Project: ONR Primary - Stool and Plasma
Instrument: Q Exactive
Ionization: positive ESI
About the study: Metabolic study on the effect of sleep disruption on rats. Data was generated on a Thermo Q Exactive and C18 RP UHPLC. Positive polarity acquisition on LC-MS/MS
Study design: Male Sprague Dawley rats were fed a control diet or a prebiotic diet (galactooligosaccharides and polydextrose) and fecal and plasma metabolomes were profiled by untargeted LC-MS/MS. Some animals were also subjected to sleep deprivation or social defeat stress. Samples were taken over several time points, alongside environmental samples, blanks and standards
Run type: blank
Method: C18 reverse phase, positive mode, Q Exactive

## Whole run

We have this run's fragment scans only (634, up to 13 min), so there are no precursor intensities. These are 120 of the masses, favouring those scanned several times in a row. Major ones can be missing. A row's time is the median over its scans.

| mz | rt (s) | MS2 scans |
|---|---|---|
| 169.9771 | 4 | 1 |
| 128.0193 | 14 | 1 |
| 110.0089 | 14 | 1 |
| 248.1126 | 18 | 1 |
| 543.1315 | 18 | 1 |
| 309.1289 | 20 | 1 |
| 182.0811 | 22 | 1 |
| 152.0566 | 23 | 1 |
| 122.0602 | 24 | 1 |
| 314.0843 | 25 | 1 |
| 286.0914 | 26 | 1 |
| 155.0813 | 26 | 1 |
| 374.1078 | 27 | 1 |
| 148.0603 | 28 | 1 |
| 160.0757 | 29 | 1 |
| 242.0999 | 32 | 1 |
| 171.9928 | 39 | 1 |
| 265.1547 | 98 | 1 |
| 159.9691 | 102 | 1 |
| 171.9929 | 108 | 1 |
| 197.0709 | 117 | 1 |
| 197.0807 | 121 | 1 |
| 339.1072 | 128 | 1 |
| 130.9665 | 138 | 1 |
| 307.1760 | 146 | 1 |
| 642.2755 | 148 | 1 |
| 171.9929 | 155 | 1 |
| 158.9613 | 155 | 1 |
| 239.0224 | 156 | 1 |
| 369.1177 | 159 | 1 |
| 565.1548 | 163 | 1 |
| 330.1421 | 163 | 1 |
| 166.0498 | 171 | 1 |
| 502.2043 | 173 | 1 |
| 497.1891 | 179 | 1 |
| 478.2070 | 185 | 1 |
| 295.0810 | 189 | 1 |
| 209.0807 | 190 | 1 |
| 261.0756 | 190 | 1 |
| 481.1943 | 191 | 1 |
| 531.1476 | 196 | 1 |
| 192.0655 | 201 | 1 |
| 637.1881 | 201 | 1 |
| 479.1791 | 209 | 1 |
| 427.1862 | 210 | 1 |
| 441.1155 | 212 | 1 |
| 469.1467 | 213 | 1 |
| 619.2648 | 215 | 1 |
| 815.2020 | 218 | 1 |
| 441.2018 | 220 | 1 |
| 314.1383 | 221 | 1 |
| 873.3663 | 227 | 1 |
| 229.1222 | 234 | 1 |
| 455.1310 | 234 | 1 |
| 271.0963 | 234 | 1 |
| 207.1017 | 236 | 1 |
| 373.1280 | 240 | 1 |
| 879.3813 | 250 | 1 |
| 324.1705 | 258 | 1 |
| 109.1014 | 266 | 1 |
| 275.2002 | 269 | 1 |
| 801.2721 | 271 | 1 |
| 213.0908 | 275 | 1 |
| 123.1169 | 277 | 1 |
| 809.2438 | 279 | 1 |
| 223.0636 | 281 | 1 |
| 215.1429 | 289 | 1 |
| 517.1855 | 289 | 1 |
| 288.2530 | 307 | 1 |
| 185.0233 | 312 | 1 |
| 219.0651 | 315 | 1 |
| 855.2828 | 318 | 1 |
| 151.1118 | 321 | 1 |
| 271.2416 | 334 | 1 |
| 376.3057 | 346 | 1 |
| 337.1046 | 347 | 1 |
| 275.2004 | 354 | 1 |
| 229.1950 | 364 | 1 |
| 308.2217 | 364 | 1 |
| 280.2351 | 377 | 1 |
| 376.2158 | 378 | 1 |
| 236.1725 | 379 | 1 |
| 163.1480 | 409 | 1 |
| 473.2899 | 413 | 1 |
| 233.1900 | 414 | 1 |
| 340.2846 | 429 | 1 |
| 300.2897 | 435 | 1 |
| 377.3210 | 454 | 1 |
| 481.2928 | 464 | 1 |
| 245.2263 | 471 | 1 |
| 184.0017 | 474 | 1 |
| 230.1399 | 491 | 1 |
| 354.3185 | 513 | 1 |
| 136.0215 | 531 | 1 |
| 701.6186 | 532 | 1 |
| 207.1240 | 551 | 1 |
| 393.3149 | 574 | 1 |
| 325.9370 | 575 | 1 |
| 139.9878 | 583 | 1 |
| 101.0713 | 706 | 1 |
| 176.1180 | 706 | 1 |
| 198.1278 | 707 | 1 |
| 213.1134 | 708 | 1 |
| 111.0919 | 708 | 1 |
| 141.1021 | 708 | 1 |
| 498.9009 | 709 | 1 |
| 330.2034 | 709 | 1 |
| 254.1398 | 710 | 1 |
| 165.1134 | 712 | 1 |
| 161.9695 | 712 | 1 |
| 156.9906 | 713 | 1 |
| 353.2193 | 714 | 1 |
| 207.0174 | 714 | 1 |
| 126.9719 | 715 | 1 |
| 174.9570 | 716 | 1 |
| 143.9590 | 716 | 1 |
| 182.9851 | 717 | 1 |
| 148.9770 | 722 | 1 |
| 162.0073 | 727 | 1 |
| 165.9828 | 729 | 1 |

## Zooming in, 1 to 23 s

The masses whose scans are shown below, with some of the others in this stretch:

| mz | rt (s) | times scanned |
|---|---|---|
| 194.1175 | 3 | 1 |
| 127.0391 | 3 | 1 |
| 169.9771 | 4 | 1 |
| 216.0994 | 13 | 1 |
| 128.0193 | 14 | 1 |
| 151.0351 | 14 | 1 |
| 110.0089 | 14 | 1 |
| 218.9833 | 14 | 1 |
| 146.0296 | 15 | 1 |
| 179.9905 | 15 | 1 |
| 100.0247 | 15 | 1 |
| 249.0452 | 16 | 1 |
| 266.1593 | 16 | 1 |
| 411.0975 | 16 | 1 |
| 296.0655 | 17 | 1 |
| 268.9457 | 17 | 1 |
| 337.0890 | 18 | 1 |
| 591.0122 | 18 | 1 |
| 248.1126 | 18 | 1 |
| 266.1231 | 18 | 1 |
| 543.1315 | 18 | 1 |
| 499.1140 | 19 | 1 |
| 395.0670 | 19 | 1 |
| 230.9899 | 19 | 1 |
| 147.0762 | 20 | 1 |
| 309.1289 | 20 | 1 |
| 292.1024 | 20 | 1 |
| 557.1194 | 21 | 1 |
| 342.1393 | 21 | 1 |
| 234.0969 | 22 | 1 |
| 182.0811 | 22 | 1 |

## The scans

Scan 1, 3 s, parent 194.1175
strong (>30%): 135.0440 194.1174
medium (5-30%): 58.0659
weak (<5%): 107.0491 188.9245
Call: Neutral losses: C3H9N to 135.0440. Fragment formulas: 135.0440 C8H7O2+, 107.0491 C7H7O+, 58.0659 C3H8N+. [M]+ of C11H16NO2; best candidate, uncertain: (4-carboxyphenyl)methyl-trimethylazanium, C[N+](C)(C)Cc1ccc(C(=O)O)cc1.
Chance of each structure for C11H16NO2 [M]+:
  (4-carboxyphenyl)methyl-trimethylazanium, C[N+](C)(C)Cc1ccc(C(=O)O)cc1: 0.57
  (3-carboxyphenyl)methyl-trimethylazanium, C[N+](C)(C)Cc1cccc(C(=O)O)c1: 0.06
  none of these: 0.37

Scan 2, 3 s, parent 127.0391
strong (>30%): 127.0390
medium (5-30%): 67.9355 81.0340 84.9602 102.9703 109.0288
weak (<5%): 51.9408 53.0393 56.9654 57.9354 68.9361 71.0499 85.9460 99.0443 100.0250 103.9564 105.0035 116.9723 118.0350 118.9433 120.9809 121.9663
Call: Neutral losses: H2O to 109.0288, CH2O2 to 81.0340, C2H2O3 to 53.0393. The ion is C6H7O3+. Another ion of the same compound would help confirm this.

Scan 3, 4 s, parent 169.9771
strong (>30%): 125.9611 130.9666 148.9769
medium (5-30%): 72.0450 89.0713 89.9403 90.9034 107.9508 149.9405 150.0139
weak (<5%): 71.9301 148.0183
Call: Reads as inorganic or metal-containing ion.

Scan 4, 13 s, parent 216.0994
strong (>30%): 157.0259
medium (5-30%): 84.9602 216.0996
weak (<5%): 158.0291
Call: Neutral losses: C3H9N to 157.0259. Ion C11H15NNaO2+, likely [M+Na]+ of C11H15NO2; structure open. A better scan would help confirm this.

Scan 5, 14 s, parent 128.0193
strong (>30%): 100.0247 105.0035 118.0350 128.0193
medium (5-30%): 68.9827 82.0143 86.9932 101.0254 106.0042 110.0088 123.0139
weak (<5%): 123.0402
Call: Likely magnesium adduct ion: MgC3H6NO3+.

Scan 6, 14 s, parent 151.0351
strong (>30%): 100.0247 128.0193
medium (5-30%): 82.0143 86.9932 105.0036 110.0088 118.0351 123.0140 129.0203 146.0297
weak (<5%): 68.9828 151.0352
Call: Likely magnesium adduct ion: MgC5H7N2O2+.

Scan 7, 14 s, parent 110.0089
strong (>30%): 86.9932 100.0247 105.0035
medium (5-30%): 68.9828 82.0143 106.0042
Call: Likely magnesium adduct ion: MgC3H4NO2+.

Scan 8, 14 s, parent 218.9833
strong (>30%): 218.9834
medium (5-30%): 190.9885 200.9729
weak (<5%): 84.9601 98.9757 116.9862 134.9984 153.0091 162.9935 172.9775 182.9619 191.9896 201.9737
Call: Reads as inorganic or metal-containing ion. A better scan would help confirm this.

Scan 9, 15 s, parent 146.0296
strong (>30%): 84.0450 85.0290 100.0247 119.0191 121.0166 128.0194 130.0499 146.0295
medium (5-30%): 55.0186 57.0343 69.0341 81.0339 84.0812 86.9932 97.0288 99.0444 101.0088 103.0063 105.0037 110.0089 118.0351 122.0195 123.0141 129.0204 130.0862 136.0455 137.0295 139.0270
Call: Likely magnesium adduct ion: MgC3H8NO4+. A better scan would help confirm this.

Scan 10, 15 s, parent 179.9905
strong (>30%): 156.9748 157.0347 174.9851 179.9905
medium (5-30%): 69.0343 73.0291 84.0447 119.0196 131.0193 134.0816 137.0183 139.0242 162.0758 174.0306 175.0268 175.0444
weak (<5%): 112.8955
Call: Reads as inorganic or metal-containing ion. A better scan would help confirm this.

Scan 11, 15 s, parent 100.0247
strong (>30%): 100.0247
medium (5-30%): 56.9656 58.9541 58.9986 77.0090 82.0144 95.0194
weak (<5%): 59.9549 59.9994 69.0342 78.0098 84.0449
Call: Likely magnesium adduct ion: MgC2H6NO2+.

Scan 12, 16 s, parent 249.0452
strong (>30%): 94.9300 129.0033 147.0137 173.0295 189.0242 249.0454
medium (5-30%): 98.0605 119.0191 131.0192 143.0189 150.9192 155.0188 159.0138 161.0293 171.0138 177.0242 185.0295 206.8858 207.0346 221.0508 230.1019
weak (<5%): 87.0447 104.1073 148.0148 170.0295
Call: Neutral losses: C2H4O2 to 189.0242. Formula: undetermined. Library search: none.

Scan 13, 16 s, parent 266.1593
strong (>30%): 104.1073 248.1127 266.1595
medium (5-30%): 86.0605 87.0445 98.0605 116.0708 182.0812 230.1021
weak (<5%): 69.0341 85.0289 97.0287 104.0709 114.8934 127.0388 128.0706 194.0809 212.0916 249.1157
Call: Neutral losses: C6H10O5 to 104.1073. Assigned ions: 182.0812 C9H12NO3+, 116.0708 C5H10NO2+, 104.1073 C5H14NO+, 98.0605 C5H8NO+, 87.0445 C4H7O2+, 86.0605 C4H8NO+. The ion is C11H24NO6+.

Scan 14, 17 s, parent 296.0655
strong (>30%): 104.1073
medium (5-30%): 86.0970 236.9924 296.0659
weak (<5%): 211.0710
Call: Fragments: 236.9924 C5H11KO6P+, 104.1073 C5H14NO+, 86.0970 C5H12N+. C8H20NO6P, seen as [M+K]+; assigned to Glycero-3-phosphocholine, C[N+](C)(C)CCOP(=O)([O-])OCC(O)CO. Class: Glycerophospholipids.
Chance of each structure for C8H20NO6P [M+K]+:
  Glycero-3-phosphocholine, C[N+](C)(C)CCOP(=O)([O-])OCC(O)CO: 0.95
  none of these: 0.05

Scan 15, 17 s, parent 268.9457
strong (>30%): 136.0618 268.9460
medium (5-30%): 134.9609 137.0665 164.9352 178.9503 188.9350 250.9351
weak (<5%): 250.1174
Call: Reads as inorganic or metal-containing ion. A better scan would help confirm this.

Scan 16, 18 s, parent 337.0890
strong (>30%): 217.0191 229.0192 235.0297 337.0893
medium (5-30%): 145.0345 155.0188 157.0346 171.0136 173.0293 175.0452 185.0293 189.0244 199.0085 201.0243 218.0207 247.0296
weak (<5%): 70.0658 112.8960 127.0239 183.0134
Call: Best ion formula, uncertain: C14H18NaO8+. Another ion of the same compound would help confirm this. Some main peaks are unassigned, so the spectrum may be mixed.

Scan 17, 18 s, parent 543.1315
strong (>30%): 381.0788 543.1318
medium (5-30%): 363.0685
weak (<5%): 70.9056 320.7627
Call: Neutral losses: C6H10O5 to 381.0788, C6H12O6 to 363.0685. Assigned ions: 381.0788 C15H18NaO10+, 363.0685 C15H16NaO9+. Ion C21H28NaO15+, likely [M+Na]+ of C21H28O15; structure open.

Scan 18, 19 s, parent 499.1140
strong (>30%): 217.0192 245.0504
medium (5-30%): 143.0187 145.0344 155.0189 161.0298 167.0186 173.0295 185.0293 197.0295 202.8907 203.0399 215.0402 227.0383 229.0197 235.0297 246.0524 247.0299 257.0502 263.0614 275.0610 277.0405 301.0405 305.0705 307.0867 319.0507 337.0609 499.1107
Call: Neutral losses: C6H10O5 to 337.0609, C6H12O6 to 319.0507. Formula: undetermined. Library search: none.

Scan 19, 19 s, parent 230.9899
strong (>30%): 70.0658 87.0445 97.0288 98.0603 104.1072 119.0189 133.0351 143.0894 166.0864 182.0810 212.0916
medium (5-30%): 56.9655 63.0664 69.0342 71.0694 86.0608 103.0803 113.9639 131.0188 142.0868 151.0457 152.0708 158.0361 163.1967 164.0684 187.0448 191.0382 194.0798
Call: Formula: undetermined. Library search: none.

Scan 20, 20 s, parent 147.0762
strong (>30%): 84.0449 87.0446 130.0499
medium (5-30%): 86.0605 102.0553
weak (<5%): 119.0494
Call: Neutral losses: NH3 to 130.0499, CH3NO to 102.0553. Fragment formulas: 130.0499 C5H8NO3+, 102.0553 C4H8NO2+, 87.0446 C4H7O2+, 84.0449 C4H6NO+. [M+H]+ of C5H10N2O3, probably Glutamine, NC(=O)CCC(N)C(=O)O.
Chance of each structure for C5H10N2O3 [M+H]+:
  Glutamine, NC(=O)CCC(N)C(=O)O: 0.86
  none of these: 0.14

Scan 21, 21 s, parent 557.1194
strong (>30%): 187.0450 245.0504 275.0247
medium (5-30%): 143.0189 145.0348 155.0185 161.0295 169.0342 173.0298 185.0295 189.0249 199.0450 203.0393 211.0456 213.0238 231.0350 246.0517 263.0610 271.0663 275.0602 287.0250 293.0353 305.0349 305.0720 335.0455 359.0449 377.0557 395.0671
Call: Neutral losses: C6H10O5 to 395.0671, C6H12O6 to 377.0557. Candidate ion formulas, none certain: C29H21N2O10+ 0.10. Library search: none.

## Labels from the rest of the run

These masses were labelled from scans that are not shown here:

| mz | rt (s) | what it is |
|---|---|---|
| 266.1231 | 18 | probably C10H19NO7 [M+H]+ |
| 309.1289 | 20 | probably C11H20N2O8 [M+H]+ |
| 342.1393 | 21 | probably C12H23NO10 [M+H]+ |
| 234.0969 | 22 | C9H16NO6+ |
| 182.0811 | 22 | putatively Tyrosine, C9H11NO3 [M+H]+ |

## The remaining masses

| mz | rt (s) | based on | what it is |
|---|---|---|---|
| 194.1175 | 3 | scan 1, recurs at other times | tentatively (4-carboxyphenyl)methyl-trimethylazanium, C11H16NO2 [M]+, usually a lab contaminant (perhaps background, or a peak's tail) |
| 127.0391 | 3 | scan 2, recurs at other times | probably C6H7O3+ (perhaps background, or a peak's tail) |
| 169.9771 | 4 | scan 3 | probably an inorganic or metal-containing ion |
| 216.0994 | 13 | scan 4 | probably C11H15NO2 [M+Na]+ |
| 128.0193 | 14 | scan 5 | probably a magnesium adduct ion |
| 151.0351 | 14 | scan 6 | probably a magnesium adduct ion |
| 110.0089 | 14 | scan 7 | probably a magnesium adduct ion |
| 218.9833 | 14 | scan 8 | probably an inorganic or metal-containing ion |
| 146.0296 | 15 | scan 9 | probably a magnesium adduct ion |
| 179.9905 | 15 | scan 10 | probably an inorganic or metal-containing ion |
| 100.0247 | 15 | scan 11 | probably a magnesium adduct ion |
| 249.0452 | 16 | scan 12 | unassigned |
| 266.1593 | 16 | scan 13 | C11H24NO6+ |
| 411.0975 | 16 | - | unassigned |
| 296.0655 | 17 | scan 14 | Glycero-3-phosphocholine, C8H20NO6P [M+K]+ |
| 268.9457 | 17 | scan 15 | probably an inorganic or metal-containing ion |
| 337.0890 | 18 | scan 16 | tentatively C14H18NaO8+ (the spectrum may be mixed) |
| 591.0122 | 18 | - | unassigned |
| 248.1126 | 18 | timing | probably [M+H-H2O]+ of the molecule that gives 266.1231 (C10H19NO7) |
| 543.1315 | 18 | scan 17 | probably C21H28O15 [M+Na]+ |
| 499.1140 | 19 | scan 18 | unassigned |
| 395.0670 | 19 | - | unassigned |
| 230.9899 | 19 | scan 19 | unassigned |
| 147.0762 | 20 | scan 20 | likely Glutamine, C5H10N2O3 [M+H]+ |
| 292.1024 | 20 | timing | probably [M+H-NH3]+ of the molecule that gives 309.1289 (C11H20N2O8) |
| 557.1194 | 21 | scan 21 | unassigned |

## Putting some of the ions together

- At 18 s, 2 masses probably come from one molecule, C10H19NO7: 266.1231 [M+H]+ and 248.1126 [M+H-H2O]+.
- At 20 s, 2 masses probably come from one molecule, C11H20N2O8: 309.1289 [M+H]+ and 292.1024 [M+H-NH3]+.